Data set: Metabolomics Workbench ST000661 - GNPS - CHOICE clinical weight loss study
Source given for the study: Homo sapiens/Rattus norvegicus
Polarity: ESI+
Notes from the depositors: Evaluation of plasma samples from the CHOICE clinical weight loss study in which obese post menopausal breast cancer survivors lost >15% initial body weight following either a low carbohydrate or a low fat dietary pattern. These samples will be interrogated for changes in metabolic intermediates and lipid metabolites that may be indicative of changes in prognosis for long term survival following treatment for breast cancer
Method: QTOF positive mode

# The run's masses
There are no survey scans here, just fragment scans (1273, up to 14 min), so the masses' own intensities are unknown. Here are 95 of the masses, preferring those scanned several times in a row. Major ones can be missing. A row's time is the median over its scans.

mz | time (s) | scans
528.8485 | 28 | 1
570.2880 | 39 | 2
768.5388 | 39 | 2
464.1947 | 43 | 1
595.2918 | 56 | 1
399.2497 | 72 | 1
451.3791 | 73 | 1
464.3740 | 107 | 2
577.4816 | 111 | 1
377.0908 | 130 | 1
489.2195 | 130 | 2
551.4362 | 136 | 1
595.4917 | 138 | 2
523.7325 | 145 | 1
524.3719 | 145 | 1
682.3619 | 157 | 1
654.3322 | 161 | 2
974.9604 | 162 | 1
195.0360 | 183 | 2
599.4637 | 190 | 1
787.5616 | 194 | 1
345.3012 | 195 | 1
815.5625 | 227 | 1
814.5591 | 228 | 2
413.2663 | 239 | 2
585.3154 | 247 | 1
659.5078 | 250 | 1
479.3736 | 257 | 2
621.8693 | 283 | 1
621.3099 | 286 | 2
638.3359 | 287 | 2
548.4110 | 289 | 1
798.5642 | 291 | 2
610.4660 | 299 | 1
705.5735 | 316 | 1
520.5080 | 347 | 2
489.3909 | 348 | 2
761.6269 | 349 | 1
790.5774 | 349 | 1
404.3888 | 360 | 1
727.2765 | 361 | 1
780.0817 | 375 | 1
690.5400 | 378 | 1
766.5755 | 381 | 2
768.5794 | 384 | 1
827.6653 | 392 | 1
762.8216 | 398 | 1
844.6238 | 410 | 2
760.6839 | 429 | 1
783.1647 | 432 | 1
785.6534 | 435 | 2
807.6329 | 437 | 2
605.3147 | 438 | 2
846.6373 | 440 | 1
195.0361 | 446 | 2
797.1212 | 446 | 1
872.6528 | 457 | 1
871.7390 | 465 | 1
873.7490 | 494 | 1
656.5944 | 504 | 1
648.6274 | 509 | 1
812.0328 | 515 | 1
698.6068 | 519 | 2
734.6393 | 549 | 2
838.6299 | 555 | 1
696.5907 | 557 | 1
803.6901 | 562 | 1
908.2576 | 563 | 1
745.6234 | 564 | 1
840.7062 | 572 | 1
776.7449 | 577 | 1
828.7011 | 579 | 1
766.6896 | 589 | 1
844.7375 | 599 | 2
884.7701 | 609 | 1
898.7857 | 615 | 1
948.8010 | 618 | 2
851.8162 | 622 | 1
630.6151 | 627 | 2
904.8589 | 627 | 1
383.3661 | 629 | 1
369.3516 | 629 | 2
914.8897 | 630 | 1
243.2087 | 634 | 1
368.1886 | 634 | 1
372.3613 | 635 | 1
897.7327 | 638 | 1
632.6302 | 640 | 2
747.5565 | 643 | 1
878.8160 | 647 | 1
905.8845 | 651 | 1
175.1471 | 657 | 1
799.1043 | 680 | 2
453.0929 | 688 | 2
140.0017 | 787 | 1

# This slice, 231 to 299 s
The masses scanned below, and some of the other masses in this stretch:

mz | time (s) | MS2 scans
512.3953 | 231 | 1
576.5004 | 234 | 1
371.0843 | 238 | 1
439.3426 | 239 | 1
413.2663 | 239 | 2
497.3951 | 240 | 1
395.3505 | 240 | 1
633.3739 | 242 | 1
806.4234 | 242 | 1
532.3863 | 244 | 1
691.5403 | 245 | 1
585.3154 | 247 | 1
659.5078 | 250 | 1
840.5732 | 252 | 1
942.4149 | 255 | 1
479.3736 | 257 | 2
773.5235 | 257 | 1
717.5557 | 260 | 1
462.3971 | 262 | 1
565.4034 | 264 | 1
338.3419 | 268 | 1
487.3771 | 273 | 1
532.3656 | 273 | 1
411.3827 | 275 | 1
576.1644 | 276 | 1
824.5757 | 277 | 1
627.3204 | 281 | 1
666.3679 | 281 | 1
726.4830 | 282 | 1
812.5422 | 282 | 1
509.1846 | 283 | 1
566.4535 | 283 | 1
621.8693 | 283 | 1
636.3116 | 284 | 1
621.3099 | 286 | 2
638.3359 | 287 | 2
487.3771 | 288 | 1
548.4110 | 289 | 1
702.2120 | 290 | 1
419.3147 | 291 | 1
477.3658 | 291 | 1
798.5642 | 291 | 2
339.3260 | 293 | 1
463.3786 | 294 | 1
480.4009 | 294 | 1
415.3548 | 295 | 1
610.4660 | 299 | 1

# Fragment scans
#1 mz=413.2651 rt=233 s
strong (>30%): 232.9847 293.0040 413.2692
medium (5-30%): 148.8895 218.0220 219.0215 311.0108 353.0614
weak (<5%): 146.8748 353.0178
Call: Best ion formula, uncertain: C24H38NaO4+. Much of the strong signal is not assigned to this ion.

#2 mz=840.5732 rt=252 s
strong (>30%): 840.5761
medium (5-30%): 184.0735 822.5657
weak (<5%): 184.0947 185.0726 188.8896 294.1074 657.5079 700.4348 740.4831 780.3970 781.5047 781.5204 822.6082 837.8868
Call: Best ion formula, uncertain: C46H83NO10P+.
Fragment ions: 184.0735 C5H15NO4P+; 700.4348 C37H65O10P+•; 740.4831 C40H71NO9P+; 781.5047 C43H74O10P+; 822.5657 C46H81NO9P+; 840.5761 C46H83NO10P+ precursor

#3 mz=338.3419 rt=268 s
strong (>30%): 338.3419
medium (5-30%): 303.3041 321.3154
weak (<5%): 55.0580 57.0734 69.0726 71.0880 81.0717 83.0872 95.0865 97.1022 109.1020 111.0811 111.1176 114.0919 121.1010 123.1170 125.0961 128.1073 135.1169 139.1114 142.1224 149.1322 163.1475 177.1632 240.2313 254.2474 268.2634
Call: The ion is C22H44NO+. Class: Fatty Acyls.
Fragment ions: 95.0865 C7H11+; 97.1022 C7H13+; 109.1020 C8H13+; 111.0811 C7H11O+; 111.1176 C8H15+; 114.0919 C6H12NO+; 121.1010 C9H13+; 123.1170 C9H15+; 125.0961 C8H13O+; 128.1073 C7H14NO+; 135.1169 C10H15+; 139.1114 C9H15O+; 142.1224 C8H16NO+; 149.1322 C11H17+; 163.1475 C12H19+; 177.1632 C13H21+; 240.2313 C15H30NO+; 254.2474 C16H32NO+; 268.2634 C17H34NO+; 303.3041 C22H39+; 321.3154 C22H41O+; 338.3419 C22H44NO+ precursor

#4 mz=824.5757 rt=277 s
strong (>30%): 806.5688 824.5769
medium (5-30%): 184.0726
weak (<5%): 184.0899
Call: Best ion formula, uncertain: C46H83NO9P+.
Fragment ions: 184.0726 C5H15NO4P+; 806.5688 C46H81NO8P+; 824.5769 C46H83NO9P+ precursor

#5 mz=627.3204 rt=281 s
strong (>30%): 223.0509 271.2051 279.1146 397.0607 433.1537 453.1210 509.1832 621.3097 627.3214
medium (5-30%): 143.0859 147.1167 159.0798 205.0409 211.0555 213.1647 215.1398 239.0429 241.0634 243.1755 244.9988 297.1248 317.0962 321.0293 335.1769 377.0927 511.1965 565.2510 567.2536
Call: By mass alone: 147.1167 C11H15+, 143.0859 C11H11+.

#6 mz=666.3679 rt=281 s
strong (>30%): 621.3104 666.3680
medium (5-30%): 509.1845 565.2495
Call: Formula candidates: C31H56NO14+, score 0.21. Precursor loses C2H7N to 621.3104.

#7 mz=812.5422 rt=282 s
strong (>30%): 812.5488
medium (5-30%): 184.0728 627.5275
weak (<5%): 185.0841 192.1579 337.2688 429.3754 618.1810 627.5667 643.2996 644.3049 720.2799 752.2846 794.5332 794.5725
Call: Best ion formula, uncertain: C44H79NO10P+. Class: Glycerophospholipids.
Fragment ions: 184.0728 C5H15NO4P+; 429.3754 C29H49O2+; 794.5332 C44H77NO9P+; 812.5488 C44H79NO10P+ precursor

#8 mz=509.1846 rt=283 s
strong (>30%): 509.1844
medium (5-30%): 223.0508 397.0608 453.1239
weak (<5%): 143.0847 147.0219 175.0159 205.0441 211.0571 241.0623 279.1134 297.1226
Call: Reads as metal adduct ion.

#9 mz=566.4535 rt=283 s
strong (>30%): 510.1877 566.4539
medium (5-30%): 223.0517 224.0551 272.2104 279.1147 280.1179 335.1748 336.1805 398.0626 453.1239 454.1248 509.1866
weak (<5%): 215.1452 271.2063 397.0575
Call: Best ion formula, uncertain: C30H65NO6P+.

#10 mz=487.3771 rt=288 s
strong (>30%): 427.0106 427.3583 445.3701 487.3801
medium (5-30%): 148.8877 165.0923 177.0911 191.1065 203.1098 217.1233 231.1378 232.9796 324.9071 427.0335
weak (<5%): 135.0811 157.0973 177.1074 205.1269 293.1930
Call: Best ion formula, uncertain: C31H51O4+. A better scan would help confirm this.
Fragment ions: 135.0811 C9H11O+; 177.0911 C11H13O2+; 191.1065 C12H15O2+; 217.1233 C14H17O2+; 231.1378 C15H19O2+; 427.3583 C29H47O2+; 445.3701 C29H49O3+; 487.3801 C31H51O4+ precursor

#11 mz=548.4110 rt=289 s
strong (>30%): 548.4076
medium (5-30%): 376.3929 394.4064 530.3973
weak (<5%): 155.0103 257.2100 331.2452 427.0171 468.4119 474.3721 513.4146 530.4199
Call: Precursor ion composition C36H54NO3+; no structure assigned.
Fragment ions: 257.2100 C15H29O3+; 474.3721 C33H48NO+; 530.3973 C36H52NO2+; 548.4076 C36H54NO3+ precursor

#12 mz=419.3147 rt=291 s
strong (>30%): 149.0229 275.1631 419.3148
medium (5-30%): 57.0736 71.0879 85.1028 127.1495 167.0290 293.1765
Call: C26H43O4+; most likely C26H42O4 as [M+H]+. No structure assigned. Class: Benzene and substituted derivatives. A better scan would help confirm this.
Fragment ions: 149.0229 C8H5O3+; 275.1631 C17H23O3+; 293.1765 C17H25O4+; 419.3148 C26H43O4+ precursor
Possible structures for C26H42O4 [M+H]+ (probability): Diisononyl phthalate, CC(C)CCCCCCOC(=O)c1ccccc1C(=O)OCCCCCCC(C)C: 11%; bis(3,4,4-trimethylhexyl) benzene-1,2-dicarboxylate, CCC(C)(C)C(C)CCOC(=O)c1ccccc1C(=O)OCCC(C)C(C)(C)CC: 6%; Dinonyl phthalate, CCCCCCCCCOC(=O)c1ccccc1C(=O)OCCCCCCCCC: 6%; bis(4,6-dimethylheptyl) benzene-1,2-dicarboxylate, CC(C)CC(C)CCCOC(=O)c1ccccc1C(=O)OCCCC(C)CC(C)C: 6%; Octyl decyl phthalate, CCCCCCCCCCOC(=O)c1ccccc1C(=O)OCCCCCCCC: 6%; not listed: 65%

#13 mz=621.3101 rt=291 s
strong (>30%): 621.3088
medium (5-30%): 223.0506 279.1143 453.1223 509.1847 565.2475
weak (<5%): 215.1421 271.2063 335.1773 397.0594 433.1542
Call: C33H51O7P2+; most likely C33H50O7P2 as [M+H]+. No structure assigned. Class: Benzene and substituted derivatives.
Fragment ions: 215.1421 C15H19O+; 223.0506 C4H17O6P2+; 271.2063 C19H27O+; 279.1143 C15H20O3P+; 335.1773 C19H28O3P+; 397.0594 C17H19O7P2+; 433.1542 C19H31O7P2+; 453.1223 C21H27O7P2+; 509.1847 C25H35O7P2+; 565.2475 C29H43O7P2+; 621.3088 C33H51O7P2+ precursor

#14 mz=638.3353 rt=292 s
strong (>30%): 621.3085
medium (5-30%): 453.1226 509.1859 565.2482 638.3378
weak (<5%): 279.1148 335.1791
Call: Comes out with scan 13, and the two masses fit one molecule, C33H50O7P2, as [M+H]+ there and [M+NH4]+ here. The ion is then C33H54NO7P2+.
Fragment ions: 279.1148 C15H20O3P+; 453.1226 C21H27O7P2+; 509.1859 C25H35O7P2+; 565.2482 C29H43O7P2+; 621.3085 C33H51O7P2+; 638.3378 C33H54NO7P2+ precursor
Possible structures for C33H50O7P2 [M+NH4]+ (probability): CC(C)(C)c1ccc(OP2OCC3(CO2)COP(=O)(Oc2ccc(C(C)(C)C)cc2C(C)(C)C)OC3)c(C(C)(C)C)c1: 39%; not listed: 61%

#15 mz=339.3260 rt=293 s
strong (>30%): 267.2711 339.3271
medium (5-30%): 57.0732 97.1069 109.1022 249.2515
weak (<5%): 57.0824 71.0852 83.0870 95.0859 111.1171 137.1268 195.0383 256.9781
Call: Best ion formula, uncertain: C22H43O2+.

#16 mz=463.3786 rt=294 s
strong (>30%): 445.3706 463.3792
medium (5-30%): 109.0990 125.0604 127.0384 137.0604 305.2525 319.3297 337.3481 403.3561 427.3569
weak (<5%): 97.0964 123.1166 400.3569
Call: The ion is C29H51O4+. A better scan would help confirm this.

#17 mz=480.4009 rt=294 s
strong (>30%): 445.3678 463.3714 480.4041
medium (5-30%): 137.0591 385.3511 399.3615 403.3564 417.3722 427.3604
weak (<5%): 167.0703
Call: Best ion formula, uncertain: C27H55NNaO4+. Another ion of the same compound would help confirm this.
Fragment ions: 137.0591 C8H9O2+; 417.3722 C26H50NaO2+; 480.4041 C27H55NNaO4+ precursor

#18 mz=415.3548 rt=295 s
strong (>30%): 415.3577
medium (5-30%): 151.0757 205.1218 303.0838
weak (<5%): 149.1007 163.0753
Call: Best ion formula, uncertain: C28H47O2+. A better scan would help confirm this.
Fragment ions: 151.0757 C9H11O2+; 163.0753 C10H11O2+; 205.1218 C13H17O2+; 415.3577 C28H47O2+ precursor
Possible structures for C28H46O2 [M+H]+ (probability): CC(C)=CCCC(C)CCCC(C)CCCC1(C)CCc2cc(O)c(C)c(C)c2O1: 8%; CC(=CCCC(C)CCCC1(C)CCc2cc(O)c(C)c(C)c2O1)CCCC(C)C: 6%; CC(=CCCC(C)CCCC1(C)CCc2c(C)c(O)cc(C)c2O1)CCCC(C)C: 6%; CC(C)=CCCC(C)CCCC(C)CCCC1(C)CCc2c(C)c(O)cc(C)c2O1: 6%; CC(=CCCC1(C)CCc2cc(O)c(C)c(C)c2O1)CCCC(C)CCCC(C)C: 5%; not listed: 69%

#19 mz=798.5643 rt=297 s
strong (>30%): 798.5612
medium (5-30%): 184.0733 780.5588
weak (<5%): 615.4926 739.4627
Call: Best ion formula, uncertain: C44H81NO9P+. A better scan would help confirm this.

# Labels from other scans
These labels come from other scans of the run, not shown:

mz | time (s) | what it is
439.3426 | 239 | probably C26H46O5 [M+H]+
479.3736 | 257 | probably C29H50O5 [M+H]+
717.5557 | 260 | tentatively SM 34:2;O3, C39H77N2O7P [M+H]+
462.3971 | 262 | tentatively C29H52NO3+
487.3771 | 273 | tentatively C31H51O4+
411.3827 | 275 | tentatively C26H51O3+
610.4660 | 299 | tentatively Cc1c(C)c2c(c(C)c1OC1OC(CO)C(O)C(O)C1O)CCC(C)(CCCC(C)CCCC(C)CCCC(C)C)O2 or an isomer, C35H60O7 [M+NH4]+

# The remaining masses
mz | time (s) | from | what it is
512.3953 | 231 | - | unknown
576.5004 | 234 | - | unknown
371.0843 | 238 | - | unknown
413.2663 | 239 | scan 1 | tentatively C24H38NaO4+ (the spectrum may be mixed)
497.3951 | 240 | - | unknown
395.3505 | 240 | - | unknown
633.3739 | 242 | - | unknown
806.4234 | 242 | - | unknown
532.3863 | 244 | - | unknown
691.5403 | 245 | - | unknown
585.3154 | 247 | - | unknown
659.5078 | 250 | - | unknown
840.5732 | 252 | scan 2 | tentatively C46H83NO10P+
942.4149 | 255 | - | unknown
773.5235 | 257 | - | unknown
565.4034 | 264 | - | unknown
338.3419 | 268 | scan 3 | C22H44NO+
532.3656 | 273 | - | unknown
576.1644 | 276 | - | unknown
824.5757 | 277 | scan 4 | tentatively C46H83NO9P+
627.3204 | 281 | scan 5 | unknown
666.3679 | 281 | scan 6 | unknown
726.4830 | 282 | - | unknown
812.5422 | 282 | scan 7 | tentatively C44H79NO10P+
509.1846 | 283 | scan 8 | probably a metal adduct ion
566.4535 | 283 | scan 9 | tentatively C30H65NO6P+
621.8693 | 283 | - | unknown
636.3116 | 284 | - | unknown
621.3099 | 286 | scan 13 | probably C33H50O7P2 [M+H]+
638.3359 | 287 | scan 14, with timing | probably [M+NH4]+ of the molecule that gives 621.3099 (C33H50O7P2)
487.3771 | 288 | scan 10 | tentatively C31H51O4+
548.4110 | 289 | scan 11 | C36H54NO3+
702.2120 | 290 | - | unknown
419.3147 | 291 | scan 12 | probably C26H42O4 [M+H]+
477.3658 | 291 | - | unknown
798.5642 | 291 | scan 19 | tentatively C44H81NO9P+
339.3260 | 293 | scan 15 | tentatively C22H43O2+
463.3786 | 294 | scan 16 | probably C29H51O4+
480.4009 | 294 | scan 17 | tentatively C27H55NNaO4+
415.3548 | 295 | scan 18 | tentatively C28H47O2+

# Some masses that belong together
- At 286 s, 2 masses probably come from one molecule, C33H50O7P2: 621.3099 [M+H]+ and 638.3359 [M+NH4]+.